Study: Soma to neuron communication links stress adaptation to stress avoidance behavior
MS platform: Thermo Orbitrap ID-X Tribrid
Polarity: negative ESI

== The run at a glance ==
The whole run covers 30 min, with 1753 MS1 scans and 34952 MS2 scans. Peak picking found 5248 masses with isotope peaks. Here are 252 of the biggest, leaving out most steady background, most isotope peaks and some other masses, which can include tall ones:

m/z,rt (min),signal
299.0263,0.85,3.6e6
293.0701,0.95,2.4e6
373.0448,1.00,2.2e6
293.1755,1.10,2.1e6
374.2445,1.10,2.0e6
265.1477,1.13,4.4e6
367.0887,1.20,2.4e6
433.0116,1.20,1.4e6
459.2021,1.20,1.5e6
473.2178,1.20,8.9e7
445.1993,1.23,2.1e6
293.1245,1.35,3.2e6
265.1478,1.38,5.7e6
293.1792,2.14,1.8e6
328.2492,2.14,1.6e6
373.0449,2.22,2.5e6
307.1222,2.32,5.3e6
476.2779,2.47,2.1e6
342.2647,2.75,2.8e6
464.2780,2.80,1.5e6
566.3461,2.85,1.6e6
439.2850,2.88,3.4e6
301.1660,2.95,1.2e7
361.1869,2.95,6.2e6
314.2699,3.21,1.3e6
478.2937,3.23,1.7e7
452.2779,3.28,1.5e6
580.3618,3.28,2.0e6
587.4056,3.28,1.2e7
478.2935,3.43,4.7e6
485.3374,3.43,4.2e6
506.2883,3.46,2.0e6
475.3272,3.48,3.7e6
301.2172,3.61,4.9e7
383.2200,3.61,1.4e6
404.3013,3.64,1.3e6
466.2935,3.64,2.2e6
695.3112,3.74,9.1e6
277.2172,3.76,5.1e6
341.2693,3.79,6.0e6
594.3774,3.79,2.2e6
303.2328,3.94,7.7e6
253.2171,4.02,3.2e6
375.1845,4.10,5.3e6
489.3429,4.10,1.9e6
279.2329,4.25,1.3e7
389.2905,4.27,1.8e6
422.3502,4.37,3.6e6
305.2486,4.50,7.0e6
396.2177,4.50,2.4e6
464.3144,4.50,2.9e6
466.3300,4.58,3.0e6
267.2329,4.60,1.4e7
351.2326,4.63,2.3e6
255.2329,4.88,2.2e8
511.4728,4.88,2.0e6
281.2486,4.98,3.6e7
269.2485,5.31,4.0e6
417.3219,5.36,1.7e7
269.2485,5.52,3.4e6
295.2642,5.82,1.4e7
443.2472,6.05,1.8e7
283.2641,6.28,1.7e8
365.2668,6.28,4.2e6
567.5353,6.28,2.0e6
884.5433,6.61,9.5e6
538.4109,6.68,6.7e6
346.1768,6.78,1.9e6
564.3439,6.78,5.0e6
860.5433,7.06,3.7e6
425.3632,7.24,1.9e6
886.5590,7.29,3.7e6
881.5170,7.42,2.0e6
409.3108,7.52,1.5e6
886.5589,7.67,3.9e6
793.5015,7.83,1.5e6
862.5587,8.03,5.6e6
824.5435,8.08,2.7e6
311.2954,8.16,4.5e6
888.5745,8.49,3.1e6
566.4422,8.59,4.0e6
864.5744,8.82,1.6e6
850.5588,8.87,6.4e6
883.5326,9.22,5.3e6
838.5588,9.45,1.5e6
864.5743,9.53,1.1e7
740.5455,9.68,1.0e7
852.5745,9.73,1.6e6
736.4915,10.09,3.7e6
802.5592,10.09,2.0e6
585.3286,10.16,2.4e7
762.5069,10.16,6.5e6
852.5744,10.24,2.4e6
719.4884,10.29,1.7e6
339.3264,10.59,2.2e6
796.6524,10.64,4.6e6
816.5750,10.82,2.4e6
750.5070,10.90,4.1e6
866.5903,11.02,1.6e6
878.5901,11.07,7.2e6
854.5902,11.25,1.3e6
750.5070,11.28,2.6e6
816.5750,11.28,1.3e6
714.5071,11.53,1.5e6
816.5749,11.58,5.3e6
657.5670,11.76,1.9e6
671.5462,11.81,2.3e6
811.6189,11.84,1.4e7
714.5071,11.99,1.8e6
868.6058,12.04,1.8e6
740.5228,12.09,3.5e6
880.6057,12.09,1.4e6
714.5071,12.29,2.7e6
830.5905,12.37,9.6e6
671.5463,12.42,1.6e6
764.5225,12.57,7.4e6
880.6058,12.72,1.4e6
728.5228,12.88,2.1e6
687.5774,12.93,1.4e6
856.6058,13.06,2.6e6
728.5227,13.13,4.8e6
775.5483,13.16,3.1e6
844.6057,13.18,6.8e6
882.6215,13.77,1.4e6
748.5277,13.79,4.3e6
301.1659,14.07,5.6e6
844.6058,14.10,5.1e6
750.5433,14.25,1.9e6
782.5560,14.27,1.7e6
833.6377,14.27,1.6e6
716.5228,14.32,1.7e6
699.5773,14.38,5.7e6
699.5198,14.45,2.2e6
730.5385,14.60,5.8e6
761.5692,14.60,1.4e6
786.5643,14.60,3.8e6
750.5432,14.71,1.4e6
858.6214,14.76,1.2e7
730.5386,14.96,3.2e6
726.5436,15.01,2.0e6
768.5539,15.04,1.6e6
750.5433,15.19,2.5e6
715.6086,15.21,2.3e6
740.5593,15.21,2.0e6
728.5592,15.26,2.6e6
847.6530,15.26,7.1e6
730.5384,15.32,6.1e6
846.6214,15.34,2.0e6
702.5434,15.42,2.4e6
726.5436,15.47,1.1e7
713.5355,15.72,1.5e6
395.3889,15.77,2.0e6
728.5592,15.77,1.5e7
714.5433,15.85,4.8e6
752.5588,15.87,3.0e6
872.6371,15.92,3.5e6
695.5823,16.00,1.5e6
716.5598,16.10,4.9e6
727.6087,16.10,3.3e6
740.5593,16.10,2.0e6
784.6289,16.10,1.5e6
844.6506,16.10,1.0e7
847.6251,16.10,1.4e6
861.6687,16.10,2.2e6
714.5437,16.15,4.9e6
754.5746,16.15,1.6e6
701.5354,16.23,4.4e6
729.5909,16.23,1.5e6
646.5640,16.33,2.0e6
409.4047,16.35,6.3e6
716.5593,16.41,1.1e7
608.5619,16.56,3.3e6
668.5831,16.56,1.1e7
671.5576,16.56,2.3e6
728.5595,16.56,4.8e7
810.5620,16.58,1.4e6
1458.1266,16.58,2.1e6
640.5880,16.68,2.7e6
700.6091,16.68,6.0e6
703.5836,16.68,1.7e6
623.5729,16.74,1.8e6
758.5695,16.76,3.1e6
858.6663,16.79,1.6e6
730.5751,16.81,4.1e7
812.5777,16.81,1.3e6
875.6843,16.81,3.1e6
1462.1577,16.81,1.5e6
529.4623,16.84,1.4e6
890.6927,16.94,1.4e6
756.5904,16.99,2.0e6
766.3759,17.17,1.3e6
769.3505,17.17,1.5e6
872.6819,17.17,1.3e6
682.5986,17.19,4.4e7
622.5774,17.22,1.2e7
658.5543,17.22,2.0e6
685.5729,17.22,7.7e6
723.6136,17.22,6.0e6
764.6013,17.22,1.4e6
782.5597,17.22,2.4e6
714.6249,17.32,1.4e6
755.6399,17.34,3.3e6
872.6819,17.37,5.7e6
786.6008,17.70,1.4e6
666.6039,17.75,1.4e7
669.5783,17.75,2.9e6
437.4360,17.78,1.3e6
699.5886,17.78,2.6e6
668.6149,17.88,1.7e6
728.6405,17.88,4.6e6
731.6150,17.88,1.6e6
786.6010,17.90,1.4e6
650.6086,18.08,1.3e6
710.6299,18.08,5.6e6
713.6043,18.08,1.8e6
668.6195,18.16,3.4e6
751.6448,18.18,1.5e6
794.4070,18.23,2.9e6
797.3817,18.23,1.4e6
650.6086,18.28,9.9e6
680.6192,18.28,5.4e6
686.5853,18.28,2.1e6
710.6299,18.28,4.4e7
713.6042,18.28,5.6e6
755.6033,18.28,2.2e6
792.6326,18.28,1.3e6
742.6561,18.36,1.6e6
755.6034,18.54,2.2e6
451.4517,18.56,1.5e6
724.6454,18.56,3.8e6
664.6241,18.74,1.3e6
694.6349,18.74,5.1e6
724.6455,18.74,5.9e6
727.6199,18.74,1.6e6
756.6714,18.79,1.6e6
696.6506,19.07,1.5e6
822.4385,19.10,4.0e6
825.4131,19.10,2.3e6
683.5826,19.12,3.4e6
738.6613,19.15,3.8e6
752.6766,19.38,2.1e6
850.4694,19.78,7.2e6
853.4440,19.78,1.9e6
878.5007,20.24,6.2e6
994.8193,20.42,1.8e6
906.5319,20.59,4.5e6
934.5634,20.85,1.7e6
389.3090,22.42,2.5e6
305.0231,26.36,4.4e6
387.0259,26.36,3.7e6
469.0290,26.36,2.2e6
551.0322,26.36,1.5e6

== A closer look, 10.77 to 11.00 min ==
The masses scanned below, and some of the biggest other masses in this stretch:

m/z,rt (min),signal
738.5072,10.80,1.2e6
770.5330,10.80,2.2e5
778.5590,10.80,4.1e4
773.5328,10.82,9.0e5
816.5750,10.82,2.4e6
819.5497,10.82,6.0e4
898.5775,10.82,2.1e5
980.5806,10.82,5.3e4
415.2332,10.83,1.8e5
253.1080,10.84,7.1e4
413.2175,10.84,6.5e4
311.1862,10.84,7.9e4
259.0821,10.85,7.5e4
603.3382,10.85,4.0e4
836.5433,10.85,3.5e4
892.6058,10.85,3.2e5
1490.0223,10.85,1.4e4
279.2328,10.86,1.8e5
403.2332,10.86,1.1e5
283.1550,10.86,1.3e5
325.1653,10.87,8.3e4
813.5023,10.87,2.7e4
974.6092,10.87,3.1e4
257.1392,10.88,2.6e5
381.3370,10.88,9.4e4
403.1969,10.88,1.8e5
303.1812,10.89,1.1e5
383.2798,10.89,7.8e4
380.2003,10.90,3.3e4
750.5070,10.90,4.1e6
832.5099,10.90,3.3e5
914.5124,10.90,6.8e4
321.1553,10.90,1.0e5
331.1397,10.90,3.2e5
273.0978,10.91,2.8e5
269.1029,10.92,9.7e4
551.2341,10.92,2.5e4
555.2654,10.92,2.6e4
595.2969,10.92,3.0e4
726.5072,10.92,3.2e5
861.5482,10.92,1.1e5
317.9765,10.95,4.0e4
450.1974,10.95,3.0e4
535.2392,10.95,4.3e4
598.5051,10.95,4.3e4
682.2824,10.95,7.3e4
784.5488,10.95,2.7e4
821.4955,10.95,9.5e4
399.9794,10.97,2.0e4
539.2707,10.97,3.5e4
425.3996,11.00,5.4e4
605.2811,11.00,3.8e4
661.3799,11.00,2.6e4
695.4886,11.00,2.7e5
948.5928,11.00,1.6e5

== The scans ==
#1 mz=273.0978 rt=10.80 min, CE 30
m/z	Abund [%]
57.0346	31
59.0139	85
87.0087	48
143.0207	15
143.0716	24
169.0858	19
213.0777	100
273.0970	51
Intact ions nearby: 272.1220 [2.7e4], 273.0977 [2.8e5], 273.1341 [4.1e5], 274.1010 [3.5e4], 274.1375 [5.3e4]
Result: Composition C12H17O7-; not identified further.
Peaks:
273.0970: C12H17O7- precursor
213.0777: C10H13O5- (loss of C2H4O2)
143.0716: C7H11O3-
87.0087: C3H3O3-
59.0139: C2H3O2-
57.0346: C3H5O-

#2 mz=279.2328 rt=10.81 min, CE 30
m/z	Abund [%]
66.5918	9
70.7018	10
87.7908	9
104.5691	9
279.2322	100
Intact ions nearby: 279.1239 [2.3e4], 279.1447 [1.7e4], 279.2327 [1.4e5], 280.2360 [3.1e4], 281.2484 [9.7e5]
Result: Tentative composition C18H31O2-. A better scan would help confirm this.

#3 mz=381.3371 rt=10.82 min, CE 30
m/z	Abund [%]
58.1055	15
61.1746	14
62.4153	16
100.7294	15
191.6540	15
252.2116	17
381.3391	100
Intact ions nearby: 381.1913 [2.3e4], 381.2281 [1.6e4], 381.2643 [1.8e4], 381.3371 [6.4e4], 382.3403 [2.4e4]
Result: Composition C24H45O3-; not identified further. A better scan would help confirm this. The spectrum may be mixed.

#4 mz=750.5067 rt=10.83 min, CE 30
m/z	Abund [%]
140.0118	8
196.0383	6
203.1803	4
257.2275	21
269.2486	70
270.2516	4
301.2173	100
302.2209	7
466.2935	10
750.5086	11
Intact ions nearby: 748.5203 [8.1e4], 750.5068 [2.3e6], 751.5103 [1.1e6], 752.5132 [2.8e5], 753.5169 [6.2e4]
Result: [M-H]- of PE 17:0_20:5, C42H74NO8P (rule-based lipid annotation). Double-bond positions are not determined.
Peaks:
750.5086: C42H73NO8P- precursor
466.2935: C22H45NO7P-
301.2173: C20H29O2-
269.2486: C17H33O2-
257.2275: C19H29-
196.0383: C5H11NO5P-
140.0118: C2H7NO4P-

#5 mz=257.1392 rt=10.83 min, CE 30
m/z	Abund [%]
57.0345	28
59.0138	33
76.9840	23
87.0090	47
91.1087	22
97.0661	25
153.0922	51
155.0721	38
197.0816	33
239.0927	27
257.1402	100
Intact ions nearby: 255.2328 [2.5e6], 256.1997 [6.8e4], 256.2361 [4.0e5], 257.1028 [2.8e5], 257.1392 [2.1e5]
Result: Composition C13H21O5-; not identified further.
Peaks:
257.1402: C13H21O5- precursor
197.0816: C10H13O4- (loss of C3H8O)
155.0721: C8H11O3-
153.0922: C9H13O2-
97.0661: C6H9O-
87.0090: C3H3O3-
59.0138: C2H3O2-
57.0345: C3H5O-

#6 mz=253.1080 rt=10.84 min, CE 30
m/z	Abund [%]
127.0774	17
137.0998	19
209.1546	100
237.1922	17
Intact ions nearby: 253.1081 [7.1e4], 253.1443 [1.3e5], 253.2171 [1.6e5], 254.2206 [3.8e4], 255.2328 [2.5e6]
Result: Tentative composition C13H17O5-. Another ion of the same compound would help confirm this. The spectrum may be mixed.

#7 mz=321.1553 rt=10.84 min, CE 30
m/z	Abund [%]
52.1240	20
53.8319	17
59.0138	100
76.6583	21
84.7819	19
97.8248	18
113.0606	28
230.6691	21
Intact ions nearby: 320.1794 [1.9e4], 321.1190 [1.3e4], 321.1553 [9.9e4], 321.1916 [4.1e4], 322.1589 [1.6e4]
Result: Composition C14H25O8-; not identified further. A better scan would help confirm this.
Peaks:
113.0606: C6H9O2-
59.0138: C2H3O2-

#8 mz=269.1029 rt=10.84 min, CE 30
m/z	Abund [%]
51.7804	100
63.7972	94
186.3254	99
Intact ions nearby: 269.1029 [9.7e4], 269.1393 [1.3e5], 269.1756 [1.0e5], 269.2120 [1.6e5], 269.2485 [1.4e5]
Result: Tentative composition C13H17O6-. A better scan would help confirm this. The spectrum may be mixed.

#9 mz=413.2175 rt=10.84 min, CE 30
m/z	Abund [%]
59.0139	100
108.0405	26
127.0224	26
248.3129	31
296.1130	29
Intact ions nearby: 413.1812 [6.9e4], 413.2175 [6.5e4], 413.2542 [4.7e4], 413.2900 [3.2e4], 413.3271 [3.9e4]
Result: Tentative composition C21H33O8-. Much of the strong signal is not assigned to this ion. The spectrum may be mixed.

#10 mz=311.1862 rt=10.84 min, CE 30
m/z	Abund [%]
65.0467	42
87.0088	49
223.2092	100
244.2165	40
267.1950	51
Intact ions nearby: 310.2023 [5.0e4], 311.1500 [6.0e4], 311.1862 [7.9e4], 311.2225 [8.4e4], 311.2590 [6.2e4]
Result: Tentative composition C17H27O5-. The spectrum may be mixed.

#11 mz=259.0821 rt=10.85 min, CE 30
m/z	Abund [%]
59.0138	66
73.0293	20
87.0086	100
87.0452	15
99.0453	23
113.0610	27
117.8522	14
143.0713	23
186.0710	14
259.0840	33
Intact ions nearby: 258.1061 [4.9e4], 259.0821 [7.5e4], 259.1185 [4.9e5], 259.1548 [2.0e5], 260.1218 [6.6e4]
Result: Composition C11H15O7-; not identified further.
Peaks:
259.0840: C11H15O7- precursor
143.0713: C7H11O3-
113.0610: C6H9O2-
99.0453: C5H7O2-
87.0452: C4H7O2-
87.0086: C3H3O3-
73.0293: C3H5O2-
59.0138: C2H3O2-

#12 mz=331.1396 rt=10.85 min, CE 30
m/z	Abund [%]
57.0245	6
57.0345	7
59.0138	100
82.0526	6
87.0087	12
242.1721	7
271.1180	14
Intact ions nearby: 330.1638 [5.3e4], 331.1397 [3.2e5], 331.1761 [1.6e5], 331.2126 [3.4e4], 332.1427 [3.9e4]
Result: Composition C15H23O8-; not identified further.
Peaks:
271.1180: C13H19O6- (loss of C2H4O2)
87.0087: C3H3O3-
59.0138: C2H3O2-
57.0345: C3H5O-

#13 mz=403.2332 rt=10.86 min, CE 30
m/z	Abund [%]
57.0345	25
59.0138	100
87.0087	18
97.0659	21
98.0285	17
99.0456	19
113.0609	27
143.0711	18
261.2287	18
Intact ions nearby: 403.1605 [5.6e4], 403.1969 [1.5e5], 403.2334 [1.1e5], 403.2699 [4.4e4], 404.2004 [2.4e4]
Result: Composition C20H35O8-; not identified further.
Peaks:
143.0711: C7H11O3-
113.0609: C6H9O2-
99.0456: C5H7O2-
97.0659: C6H9O-
87.0087: C3H3O3-
59.0138: C2H3O2-
57.0345: C3H5O-

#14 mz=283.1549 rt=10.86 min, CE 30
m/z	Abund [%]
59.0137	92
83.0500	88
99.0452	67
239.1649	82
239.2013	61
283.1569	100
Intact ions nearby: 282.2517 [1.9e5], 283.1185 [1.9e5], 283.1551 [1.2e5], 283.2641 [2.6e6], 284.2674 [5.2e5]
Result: Composition C15H23O5-; not identified further.
Peaks:
283.1569: C15H23O5- precursor
239.1649: C14H23O3- (loss of CO2)
99.0452: C5H7O2-
83.0500: C5H7O-
59.0137: C2H3O2-

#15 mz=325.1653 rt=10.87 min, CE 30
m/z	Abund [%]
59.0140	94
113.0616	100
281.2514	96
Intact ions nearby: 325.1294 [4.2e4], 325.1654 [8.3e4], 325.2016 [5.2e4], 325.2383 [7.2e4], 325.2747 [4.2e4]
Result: Composition C17H25O6-; not identified further. Another ion of the same compound would help confirm this.
Peaks:
113.0616: C6H9O2-
59.0140: C2H3O2-

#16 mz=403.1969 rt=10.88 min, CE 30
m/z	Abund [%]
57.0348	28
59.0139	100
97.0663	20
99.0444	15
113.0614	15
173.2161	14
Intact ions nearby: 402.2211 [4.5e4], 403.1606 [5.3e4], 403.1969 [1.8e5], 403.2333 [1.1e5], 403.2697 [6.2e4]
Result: Composition C19H31O9-; not identified further.
Peaks:
113.0614: C6H9O2-
99.0444: C5H7O2-
97.0663: C6H9O-
59.0139: C2H3O2-
57.0348: C3H5O-

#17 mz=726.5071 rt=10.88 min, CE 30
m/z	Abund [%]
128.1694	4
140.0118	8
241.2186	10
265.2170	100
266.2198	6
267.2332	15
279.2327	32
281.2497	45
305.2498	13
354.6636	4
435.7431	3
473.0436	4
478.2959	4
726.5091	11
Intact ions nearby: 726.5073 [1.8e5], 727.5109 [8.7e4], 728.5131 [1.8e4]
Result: Fragments are those of a phosphatidylethanolamine. Mass fits PE 17:2_18:1, C40H74NO8P, as [M-H]-. Chain lengths come from the fragments; sn-positions and double-bond positions are open.
Peaks:
726.5091: C40H73NO8P- precursor
279.2327: C18H31O2-
267.2332: C17H31O2-
265.2170: C17H29O2-
140.0118: C2H7NO4P-

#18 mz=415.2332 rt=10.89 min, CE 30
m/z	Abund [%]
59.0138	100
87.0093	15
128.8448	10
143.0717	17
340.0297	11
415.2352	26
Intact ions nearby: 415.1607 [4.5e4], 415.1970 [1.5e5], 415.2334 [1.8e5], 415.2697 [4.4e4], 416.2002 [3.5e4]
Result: Composition C21H35O8-; not identified further.
Peaks:
415.2352: C21H35O8- precursor
143.0717: C7H11O3-
87.0093: C3H3O3-
59.0138: C2H3O2-

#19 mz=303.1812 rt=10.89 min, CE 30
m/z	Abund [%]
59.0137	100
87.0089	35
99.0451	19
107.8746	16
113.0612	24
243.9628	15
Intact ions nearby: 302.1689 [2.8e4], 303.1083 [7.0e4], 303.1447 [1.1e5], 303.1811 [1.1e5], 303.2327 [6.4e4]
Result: Composition C15H27O6-; not identified further.
Peaks:
113.0612: C6H9O2-
99.0451: C5H7O2-
87.0089: C3H3O3-
59.0137: C2H3O2-

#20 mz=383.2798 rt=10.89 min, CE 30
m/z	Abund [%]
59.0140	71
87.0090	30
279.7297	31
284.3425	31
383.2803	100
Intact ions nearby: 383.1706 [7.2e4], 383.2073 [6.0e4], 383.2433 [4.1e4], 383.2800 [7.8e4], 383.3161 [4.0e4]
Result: Composition C22H39O5-; not identified further.
Peaks:
383.2803: C22H39O5- precursor
87.0090: C3H3O3-
59.0140: C2H3O2-

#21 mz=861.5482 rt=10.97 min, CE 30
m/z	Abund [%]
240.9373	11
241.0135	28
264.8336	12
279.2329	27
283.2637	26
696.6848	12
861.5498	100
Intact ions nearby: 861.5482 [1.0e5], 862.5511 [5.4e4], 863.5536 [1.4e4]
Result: Likely formula C45H83O13P ([M-H]-, ion C45H82O13P-).
Peaks:
861.5498: C45H82O13P- precursor
283.2637: C18H35O2-
279.2329: C18H31O2-

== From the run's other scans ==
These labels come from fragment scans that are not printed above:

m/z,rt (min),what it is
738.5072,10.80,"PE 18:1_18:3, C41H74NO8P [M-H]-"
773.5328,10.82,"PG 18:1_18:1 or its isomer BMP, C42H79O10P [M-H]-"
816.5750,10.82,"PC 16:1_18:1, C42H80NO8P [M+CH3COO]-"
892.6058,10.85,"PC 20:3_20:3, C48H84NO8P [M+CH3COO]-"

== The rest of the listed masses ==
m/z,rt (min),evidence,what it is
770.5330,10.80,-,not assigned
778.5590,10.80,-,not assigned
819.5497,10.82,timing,probably [M+NO3]- of the molecule that gives 816.5750 (PC 16:1_18:1)
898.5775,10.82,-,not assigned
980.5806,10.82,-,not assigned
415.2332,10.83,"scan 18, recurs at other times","C21H35O8- (perhaps background, or a peak's tail)"
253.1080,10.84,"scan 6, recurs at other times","tentatively C13H17O5- (the spectrum may be mixed) (perhaps background, or a peak's tail)"
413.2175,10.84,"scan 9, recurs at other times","tentatively C21H33O8- (the spectrum may be mixed) (perhaps background, or a peak's tail)"
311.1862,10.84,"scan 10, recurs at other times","tentatively C17H27O5- (the spectrum may be mixed) (perhaps background, or a peak's tail)"
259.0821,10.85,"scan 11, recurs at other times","C11H15O7- (perhaps background, or a peak's tail)"
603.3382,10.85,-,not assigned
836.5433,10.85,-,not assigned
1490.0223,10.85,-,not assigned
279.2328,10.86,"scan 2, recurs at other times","tentatively C18H31O2- (perhaps background, or a peak's tail)"
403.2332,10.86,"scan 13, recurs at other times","C20H35O8- (perhaps background, or a peak's tail)"
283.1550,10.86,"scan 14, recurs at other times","C15H23O5- (perhaps background, or a peak's tail)"
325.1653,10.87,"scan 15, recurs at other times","probably C17H25O6- (perhaps background, or a peak's tail)"
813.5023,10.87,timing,probably [M+NO3]- of the molecule that gives 750.5070 (PE 17:0_20:5)
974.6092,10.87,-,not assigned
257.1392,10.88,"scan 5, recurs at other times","C13H21O5- (perhaps background, or a peak's tail)"
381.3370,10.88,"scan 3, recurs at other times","probably C24H45O3- (the spectrum may be mixed) (perhaps background, or a peak's tail)"
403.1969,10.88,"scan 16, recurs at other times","C19H31O9- (perhaps background, or a peak's tail)"
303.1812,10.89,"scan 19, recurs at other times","C15H27O6- (perhaps background, or a peak's tail)"
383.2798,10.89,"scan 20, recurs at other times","C22H39O5- (perhaps background, or a peak's tail)"
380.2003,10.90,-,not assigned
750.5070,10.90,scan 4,"PE 17:0_20:5, C42H74NO8P [M-H]-"
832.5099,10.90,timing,probably [M-H+CH3COONa]- of the molecule that gives 750.5070 (PE 17:0_20:5)
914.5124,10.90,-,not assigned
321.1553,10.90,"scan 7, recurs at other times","probably C14H25O8- (perhaps background, or a peak's tail)"
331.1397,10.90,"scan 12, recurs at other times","C15H23O8- (perhaps background, or a peak's tail)"
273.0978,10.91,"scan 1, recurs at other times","C12H17O7- (perhaps background, or a peak's tail)"
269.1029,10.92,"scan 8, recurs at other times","tentatively C13H17O6- (the spectrum may be mixed) (perhaps background, or a peak's tail)"
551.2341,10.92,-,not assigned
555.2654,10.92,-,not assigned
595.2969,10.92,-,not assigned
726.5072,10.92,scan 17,"PE 17:2_18:1, C40H74NO8P [M-H]-"
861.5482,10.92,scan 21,probably C45H83O13P [M-H]-
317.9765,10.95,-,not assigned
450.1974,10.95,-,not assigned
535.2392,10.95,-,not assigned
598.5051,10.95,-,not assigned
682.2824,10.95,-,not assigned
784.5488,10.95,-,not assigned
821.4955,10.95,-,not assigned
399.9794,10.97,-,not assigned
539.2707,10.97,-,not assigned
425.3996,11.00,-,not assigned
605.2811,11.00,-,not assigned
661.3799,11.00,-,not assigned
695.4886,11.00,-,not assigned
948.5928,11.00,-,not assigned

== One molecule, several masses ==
- At 10.82 min, 2 masses probably come from one molecule, PC 16:1_18:1 (C42H80NO8P): 816.5750 [M+CH3COO]- and 819.5497 [M+NO3]-.
- At 10.90 min, 3 masses probably come from one molecule, PE 17:0_20:5 (C42H74NO8P): 750.5070 [M-H]-, 813.5023 [M+NO3]- and 832.5099 [M-H+CH3COONa]-.